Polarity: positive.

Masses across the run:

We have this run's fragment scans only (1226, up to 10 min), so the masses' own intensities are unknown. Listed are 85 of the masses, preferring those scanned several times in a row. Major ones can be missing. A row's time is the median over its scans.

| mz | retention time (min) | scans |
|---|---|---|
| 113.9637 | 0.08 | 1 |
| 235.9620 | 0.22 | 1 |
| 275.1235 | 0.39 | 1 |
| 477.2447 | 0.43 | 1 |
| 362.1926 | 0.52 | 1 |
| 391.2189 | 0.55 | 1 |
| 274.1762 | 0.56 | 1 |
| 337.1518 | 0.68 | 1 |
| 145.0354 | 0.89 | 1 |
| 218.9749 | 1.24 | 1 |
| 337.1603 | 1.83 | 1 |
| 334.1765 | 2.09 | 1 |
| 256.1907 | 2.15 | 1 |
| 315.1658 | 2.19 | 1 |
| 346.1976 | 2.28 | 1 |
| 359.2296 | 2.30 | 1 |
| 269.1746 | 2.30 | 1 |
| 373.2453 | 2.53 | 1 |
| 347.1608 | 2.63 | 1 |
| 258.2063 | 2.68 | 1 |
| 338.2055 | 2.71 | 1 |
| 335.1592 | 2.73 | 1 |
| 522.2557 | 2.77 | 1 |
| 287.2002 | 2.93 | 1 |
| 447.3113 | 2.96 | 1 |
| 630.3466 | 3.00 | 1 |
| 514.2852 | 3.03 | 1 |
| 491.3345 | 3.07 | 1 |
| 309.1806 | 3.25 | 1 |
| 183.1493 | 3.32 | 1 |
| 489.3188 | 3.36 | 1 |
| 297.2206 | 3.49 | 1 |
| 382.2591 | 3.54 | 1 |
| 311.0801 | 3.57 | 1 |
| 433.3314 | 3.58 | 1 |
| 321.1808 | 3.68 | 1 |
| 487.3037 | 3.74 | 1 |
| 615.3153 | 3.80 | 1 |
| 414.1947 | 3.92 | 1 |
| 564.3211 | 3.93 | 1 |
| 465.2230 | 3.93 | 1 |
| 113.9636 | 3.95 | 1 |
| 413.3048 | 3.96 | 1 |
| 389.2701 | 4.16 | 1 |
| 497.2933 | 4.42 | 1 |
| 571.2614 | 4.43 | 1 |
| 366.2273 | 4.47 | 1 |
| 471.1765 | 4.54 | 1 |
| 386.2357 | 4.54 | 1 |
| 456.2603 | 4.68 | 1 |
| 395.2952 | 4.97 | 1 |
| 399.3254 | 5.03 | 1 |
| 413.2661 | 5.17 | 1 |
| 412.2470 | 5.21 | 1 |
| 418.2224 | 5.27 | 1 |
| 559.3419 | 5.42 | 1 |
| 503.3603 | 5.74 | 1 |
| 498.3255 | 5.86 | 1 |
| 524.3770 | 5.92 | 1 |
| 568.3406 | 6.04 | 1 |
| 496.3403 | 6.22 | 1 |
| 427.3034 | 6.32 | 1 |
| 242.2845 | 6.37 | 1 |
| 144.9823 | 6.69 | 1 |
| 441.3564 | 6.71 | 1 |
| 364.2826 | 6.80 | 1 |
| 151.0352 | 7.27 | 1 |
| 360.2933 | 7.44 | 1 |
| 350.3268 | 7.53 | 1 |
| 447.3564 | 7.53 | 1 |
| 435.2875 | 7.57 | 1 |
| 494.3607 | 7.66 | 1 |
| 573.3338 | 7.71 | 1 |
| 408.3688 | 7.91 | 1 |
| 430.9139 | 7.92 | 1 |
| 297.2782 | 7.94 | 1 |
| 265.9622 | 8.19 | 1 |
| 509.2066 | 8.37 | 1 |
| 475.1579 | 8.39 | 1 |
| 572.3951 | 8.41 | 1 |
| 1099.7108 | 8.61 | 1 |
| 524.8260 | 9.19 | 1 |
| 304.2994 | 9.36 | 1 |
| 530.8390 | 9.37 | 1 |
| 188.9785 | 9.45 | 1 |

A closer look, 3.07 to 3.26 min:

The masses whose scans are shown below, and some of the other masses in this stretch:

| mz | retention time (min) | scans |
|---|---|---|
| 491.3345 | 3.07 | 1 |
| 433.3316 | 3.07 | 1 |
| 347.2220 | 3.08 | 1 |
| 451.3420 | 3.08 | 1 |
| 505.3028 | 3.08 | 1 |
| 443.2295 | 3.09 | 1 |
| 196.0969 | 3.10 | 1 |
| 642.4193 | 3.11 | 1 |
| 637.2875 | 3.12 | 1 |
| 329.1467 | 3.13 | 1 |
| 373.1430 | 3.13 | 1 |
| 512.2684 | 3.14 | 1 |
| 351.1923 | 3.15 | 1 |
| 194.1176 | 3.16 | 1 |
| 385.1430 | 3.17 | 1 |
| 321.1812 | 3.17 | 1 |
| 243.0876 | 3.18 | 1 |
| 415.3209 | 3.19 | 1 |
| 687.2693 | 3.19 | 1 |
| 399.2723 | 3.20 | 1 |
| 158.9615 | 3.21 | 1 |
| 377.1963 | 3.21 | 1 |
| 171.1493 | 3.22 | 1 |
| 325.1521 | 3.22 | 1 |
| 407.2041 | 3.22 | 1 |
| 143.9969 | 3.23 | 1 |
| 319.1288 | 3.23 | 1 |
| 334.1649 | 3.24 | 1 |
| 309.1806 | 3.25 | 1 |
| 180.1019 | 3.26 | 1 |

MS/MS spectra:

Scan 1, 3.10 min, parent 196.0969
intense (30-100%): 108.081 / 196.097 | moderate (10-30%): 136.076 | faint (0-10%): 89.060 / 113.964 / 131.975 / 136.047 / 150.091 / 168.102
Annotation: Ion C10H14NO3+, likely [M+H]+ of C10H13NO3; structure open.
Chance of each structure for C10H13NO3 [M+H]+: 3-(5-formyl-2,4-dimethyl-1H-pyrrol-3-yl)propanoic acid, Cc1[nH]c(C=O)c(C)c1CCC(=O)O (0.50) | methyl 3-(2-formyl-4-methyl-1H-pyrrol-3-yl)propanoate, COC(=O)CCc1c(C)c[nH]c1C=O (0.07) | 3-(4-ethyl-5-formyl-1H-pyrrol-3-yl)propanoic acid, CCc1c(CCC(=O)O)c[nH]c1C=O (0.06) | something else (0.37)
Peak formulas, by exact mass: 196.097 C10H14NO3+ (precursor) | 168.102 C9H14NO2+ loss of CO | 150.091 C9H12NO+ loss of CH2O2 | 136.076 C8H10NO+ loss of C2H4O2 | 108.081 C7H10N+ loss of C3H4O3 | 89.060 C4H9O2+

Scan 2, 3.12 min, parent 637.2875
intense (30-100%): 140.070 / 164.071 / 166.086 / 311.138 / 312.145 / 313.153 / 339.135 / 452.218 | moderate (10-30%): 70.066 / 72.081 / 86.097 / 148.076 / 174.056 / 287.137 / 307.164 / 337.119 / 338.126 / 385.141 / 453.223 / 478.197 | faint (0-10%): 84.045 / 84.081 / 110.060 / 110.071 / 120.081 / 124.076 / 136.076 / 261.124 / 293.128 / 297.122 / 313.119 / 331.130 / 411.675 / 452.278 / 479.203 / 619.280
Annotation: Tentative composition C33H41N4O9+.
Peak formulas, by exact mass: 619.280 C33H39N4O8+ loss of H2O | 478.197 C26H28N3O6+ | 452.218 C25H30N3O5+ | 385.141 C20H21N2O6+ | 339.135 C19H19N2O4+ | 338.126 C19H18N2O4+• | 337.119 C19H17N2O4+ | 331.130 C17H19N2O5+ | 313.153 C15H23NO6+• | 313.119 C17H17N2O4+ | 312.145 C15H22NO6+ | 311.138 C18H19N2O3+ | 307.164 C16H23N2O4+ | 293.128 C18H17N2O2+ | 287.137 C13H21NO6+• | 261.124 C14H17N2O3+ | 174.056 C10H8NO2+ | 166.086 C9H12NO2+ | 164.071 C9H10NO2+ | 148.076 C9H10NO+ | 140.070 C7H10NO2+ | 136.076 C8H10NO+ | 124.076 C7H10NO+ | 120.081 C8H10N+ | 110.071 C5H8N3+ | 110.060 C6H8NO+ | 86.097 C5H12N+ | 84.081 C5H10N+ | 84.045 C4H6NO+ | 72.081 C4H10N+ | 70.066 C4H8N+

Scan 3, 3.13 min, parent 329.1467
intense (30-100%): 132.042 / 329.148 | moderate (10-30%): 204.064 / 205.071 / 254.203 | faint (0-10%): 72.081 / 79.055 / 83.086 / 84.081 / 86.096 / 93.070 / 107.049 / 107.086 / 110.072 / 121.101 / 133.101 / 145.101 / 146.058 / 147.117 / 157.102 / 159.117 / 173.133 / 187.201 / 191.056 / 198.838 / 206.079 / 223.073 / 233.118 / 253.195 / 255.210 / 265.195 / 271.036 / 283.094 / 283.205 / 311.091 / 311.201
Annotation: Tentative composition C16H22N2NaO4+. This ion alone may not settle the call.
Peak formulas, by exact mass: 329.148 C16H22N2NaO4+ (precursor) | 283.094 C15H16NaO4+ loss of CH6N2 | 233.118 C14H17O3+ loss of C2H5N2NaO | 223.073 C13H12NaO2+ | 206.079 C9H13NNaO3+ | 205.071 C9H12NNaO3+• | 204.064 C9H11NNaO3+ | 173.133 C13H17+ | 159.117 C12H15+ | 147.117 C11H15+ | 146.058 C7H9NNaO+ | 145.101 C11H13+ | 133.101 C10H13+ | 132.042 C6H7NNaO+ | 121.101 C9H13+ | 107.086 C8H11+ | 107.049 C7H7O+ | 93.070 C7H9+ | 86.096 C5H12N+ | 84.081 C5H10N+ | 83.086 C6H11+ | 79.055 C6H7+ | 72.081 C4H10N+

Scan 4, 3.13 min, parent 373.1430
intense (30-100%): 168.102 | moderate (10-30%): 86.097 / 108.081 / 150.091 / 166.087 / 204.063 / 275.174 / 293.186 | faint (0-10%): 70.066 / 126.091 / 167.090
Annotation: Losses from the precursor: SO3 to 293.186. Fragments with one fitting formula: 108.081 C7H10N+, 86.097 C5H12N+, 70.066 C4H8N+. Commonly read as 86.097 (leucine or isoleucine immonium), though other structures fit. Formula candidates: C16H25N2O6S+ 0.32. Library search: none.

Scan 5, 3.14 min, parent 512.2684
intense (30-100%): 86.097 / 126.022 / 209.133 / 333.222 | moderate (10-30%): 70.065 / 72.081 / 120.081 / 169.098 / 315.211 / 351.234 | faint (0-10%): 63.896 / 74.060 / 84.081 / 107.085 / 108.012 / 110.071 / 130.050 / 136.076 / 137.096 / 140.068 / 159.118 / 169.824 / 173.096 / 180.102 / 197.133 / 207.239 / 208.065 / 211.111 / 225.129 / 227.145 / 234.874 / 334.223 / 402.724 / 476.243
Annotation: Tentative composition C26H42NO7S+.
Peak formulas, by exact mass: 351.234 C24H31O2+ | 333.222 C24H29O+ | 315.211 C24H27+ | 211.111 C15H15O+ | 209.133 C16H17+ | 208.065 C7H14NO4S+ | 197.133 C15H17+ | 180.102 C10H14NO2+ | 173.096 C12H13O+ | 159.118 C12H15+ | 137.096 C9H13O+ | 136.076 C8H10NO+ | 130.050 C5H8NO3+ | 126.022 C2H8NO3S+ | 120.081 C8H10N+ | 108.012 C2H6NO2S+ | 107.085 C8H11+ | 86.097 C5H12N+ | 84.081 C5H10N+ | 74.060 C3H8NO+ | 72.081 C4H10N+ | 70.065 C4H8N+

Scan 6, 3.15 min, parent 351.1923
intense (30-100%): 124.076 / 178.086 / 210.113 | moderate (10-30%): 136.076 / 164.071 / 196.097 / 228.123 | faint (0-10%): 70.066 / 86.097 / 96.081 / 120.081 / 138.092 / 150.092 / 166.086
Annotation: Tentative composition C21H28NaO3+. This ion alone may not settle the call. Much of the strong signal is not assigned to this ion.

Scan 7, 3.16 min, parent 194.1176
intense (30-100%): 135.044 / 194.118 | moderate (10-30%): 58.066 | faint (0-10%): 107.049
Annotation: Tentatively (4-carboxyphenyl)methyl-trimethylazanium, C[N+](C)(C)Cc1ccc(C(=O)O)cc1 (C11H16NO2, [M]+).
Chance of each structure for C11H16NO2 [M]+: (4-carboxyphenyl)methyl-trimethylazanium, C[N+](C)(C)Cc1ccc(C(=O)O)cc1 (0.58) | (3-carboxyphenyl)methyl-trimethylazanium, C[N+](C)(C)Cc1cccc(C(=O)O)c1 (0.06) | something else (0.36)
Peak formulas, by exact mass: 194.118 C11H16NO2+ (precursor) | 135.044 C8H7O2+ loss of C3H9N | 107.049 C7H7O+ loss of C4H9NO | 58.066 C3H8N+

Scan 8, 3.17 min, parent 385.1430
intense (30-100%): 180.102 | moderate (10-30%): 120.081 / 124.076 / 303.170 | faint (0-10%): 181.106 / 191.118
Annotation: Formula candidates: C17H25N2O6S+ 0.55. If right, neutral C17H24N2O6S, [M+H]+. Under C17H25N2O6S+: peaks explained: 303.170 C17H23N2O3+, 191.118 C11H15N2O+, 180.102 C10H14NO2+, 124.076 C7H10NO+, 120.081 C8H10N+. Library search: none.

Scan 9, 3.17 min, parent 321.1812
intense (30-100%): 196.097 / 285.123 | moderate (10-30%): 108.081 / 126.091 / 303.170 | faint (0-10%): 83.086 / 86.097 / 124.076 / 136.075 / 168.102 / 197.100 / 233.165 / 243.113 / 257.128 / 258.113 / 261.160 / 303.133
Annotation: Tentative composition C17H25N2O4+.
Peak formulas, by exact mass: 303.170 C17H23N2O3+ loss of H2O | 261.160 C15H21N2O2+ loss of C2H4O2 | 258.113 C15H16NO3+ | 257.128 C15H17N2O2+ | 243.113 C14H15N2O2+ | 233.165 C14H21N2O+ loss of C3H4O3 | 196.097 C10H14NO3+ | 168.102 C9H14NO2+ | 136.075 C8H10NO+ | 126.091 C7H12NO+ | 124.076 C7H10NO+ | 108.081 C7H10N+ | 86.097 C5H12N+ | 83.086 C6H11+

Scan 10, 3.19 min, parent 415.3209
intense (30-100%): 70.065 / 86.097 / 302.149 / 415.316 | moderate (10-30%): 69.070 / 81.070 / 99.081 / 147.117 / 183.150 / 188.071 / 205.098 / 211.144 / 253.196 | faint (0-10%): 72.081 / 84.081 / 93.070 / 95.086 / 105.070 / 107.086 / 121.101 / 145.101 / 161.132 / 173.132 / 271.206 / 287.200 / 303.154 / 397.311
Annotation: Fragments with one fitting formula: 147.117 C11H15+, 145.101 C11H13+, 107.086 C8H11+, 99.081 C6H11O+, 95.086 C7H11+, 86.097 C5H12N+, 84.081 C5H10N+, 81.070 C6H9+, 70.065 C4H8N+, 69.070 C5H9+. Commonly read as 86.097 (leucine or isoleucine immonium), 70.065 (proline immonium), though other structures fit. No confident formula. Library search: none.

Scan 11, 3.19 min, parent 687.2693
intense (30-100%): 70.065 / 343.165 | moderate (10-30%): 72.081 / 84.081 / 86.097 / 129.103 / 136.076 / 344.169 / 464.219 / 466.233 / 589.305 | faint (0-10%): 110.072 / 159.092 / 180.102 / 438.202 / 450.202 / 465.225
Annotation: Fragments with one fitting formula: 129.103 C6H13N2O+, 86.097 C5H12N+, 84.081 C5H10N+, 72.081 C4H10N+, 70.065 C4H8N+. Commonly read as 86.097 (leucine or isoleucine immonium), 70.065 (proline immonium), though other structures fit. No confident formula. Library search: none.

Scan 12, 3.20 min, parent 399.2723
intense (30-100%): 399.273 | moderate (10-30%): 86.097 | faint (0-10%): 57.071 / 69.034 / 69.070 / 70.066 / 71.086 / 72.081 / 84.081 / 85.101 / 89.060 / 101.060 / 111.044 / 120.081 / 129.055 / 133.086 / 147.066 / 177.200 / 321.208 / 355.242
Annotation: Fragments with one fitting formula: 129.055 C6H9O3+, 120.081 C8H10N+, 101.060 C5H9O2+, 89.060 C4H9O2+, 86.097 C5H12N+, 85.101 C6H13+, 84.081 C5H10N+, 72.081 C4H10N+, 71.086 C5H11+, 70.066 C4H8N+, 69.070 C5H9+, 69.034 C4H5O+, 57.071 C4H9+. Commonly read as 120.081 (phenylalanine immonium), 89.060 (polyethylene glycol unit), 86.097 (leucine or isoleucine immonium), though other structures fit. No confident formula. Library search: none.

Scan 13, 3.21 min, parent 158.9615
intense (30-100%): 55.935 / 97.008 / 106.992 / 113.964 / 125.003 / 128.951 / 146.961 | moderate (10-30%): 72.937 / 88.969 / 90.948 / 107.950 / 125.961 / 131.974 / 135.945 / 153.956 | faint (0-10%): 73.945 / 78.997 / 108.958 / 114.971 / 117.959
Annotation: Reads as salt cluster ion.

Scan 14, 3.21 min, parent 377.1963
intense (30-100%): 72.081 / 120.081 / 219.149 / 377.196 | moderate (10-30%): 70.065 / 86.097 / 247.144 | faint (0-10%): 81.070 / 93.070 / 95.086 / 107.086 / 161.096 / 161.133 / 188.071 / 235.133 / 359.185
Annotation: Fragments with one fitting formula: 161.133 C12H17+, 120.081 C8H10N+, 86.097 C5H12N+, 72.081 C4H10N+, 70.065 C4H8N+. Commonly read as 120.081 (phenylalanine immonium), 70.065 (proline immonium), though other structures fit. No confident formula. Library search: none.

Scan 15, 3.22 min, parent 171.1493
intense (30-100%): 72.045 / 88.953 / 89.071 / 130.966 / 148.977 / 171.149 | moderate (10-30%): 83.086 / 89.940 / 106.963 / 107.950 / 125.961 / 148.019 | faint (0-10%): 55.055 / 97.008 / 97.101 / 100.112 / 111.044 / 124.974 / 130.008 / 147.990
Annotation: Ion C9H19N2O+, likely [M+H]+ of C9H18N2O; structure open. Much of the strong signal is not assigned to this ion.

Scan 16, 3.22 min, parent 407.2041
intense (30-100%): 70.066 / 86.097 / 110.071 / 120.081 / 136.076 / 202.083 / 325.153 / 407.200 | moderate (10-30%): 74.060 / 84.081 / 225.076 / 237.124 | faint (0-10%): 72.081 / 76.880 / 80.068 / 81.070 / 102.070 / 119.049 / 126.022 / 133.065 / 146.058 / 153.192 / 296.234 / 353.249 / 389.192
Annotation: Fragments with one fitting formula: 136.076 C8H10NO+, 120.081 C8H10N+, 110.071 C5H8N3+, 86.097 C5H12N+, 84.081 C5H10N+, 81.070 C6H9+, 74.060 C3H8NO+, 72.081 C4H10N+, 70.066 C4H8N+. Commonly read as 136.076 (tyrosine immonium), 120.081 (phenylalanine immonium), 110.071 (histidine immonium), though other structures fit. Formula candidates: C18H27N6O5+ 0.31. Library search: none.

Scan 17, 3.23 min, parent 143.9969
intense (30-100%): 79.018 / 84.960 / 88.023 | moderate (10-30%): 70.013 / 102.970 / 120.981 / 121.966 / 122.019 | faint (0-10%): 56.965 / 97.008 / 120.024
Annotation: Reads as inorganic or metal-containing ion. A better scan would help confirm this.

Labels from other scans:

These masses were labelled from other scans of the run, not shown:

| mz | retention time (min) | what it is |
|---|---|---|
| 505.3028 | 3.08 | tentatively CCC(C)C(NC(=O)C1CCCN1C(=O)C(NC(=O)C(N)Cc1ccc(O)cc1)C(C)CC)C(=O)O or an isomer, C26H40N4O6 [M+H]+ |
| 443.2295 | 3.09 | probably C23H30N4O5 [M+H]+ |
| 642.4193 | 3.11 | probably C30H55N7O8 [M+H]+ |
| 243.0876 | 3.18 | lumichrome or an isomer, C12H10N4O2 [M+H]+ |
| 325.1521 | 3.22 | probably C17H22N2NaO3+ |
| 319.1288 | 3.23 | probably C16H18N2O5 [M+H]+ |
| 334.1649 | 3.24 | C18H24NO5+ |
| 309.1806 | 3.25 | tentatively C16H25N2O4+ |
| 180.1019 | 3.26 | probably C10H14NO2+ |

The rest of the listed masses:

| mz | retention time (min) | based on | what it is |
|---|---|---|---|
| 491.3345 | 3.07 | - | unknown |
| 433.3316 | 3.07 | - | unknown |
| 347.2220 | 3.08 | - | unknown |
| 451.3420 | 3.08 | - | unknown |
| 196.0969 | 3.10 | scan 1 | probably C10H13NO3 [M+H]+ |
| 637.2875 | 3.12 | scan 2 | tentatively C33H41N4O9+ |
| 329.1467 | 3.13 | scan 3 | tentatively C16H22N2NaO4+ |
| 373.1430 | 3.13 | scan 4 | unknown |
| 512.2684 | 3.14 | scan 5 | tentatively C26H42NO7S+ |
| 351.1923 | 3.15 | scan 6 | tentatively C21H28NaO3+ (the spectrum may be mixed) |
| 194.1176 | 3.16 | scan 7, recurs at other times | tentatively (4-carboxyphenyl)methyl-trimethylazanium, C11H16NO2 [M]+, usually a lab contaminant (perhaps background, or a peak's tail) |
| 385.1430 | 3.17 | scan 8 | unknown |
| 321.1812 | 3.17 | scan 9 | tentatively C17H25N2O4+ |
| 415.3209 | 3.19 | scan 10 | unknown |
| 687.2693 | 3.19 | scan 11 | unknown |
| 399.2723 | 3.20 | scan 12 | unknown |
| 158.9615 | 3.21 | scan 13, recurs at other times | probably a salt cluster ion (perhaps background, or a peak's tail) |
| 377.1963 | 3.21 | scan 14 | unknown |
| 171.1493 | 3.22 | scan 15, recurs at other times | probably C9H18N2O [M+H]+ (the spectrum may be mixed) (perhaps background, or a peak's tail) |
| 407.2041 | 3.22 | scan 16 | unknown |
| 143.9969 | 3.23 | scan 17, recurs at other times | probably an inorganic or metal-containing ion (perhaps background, or a peak's tail) |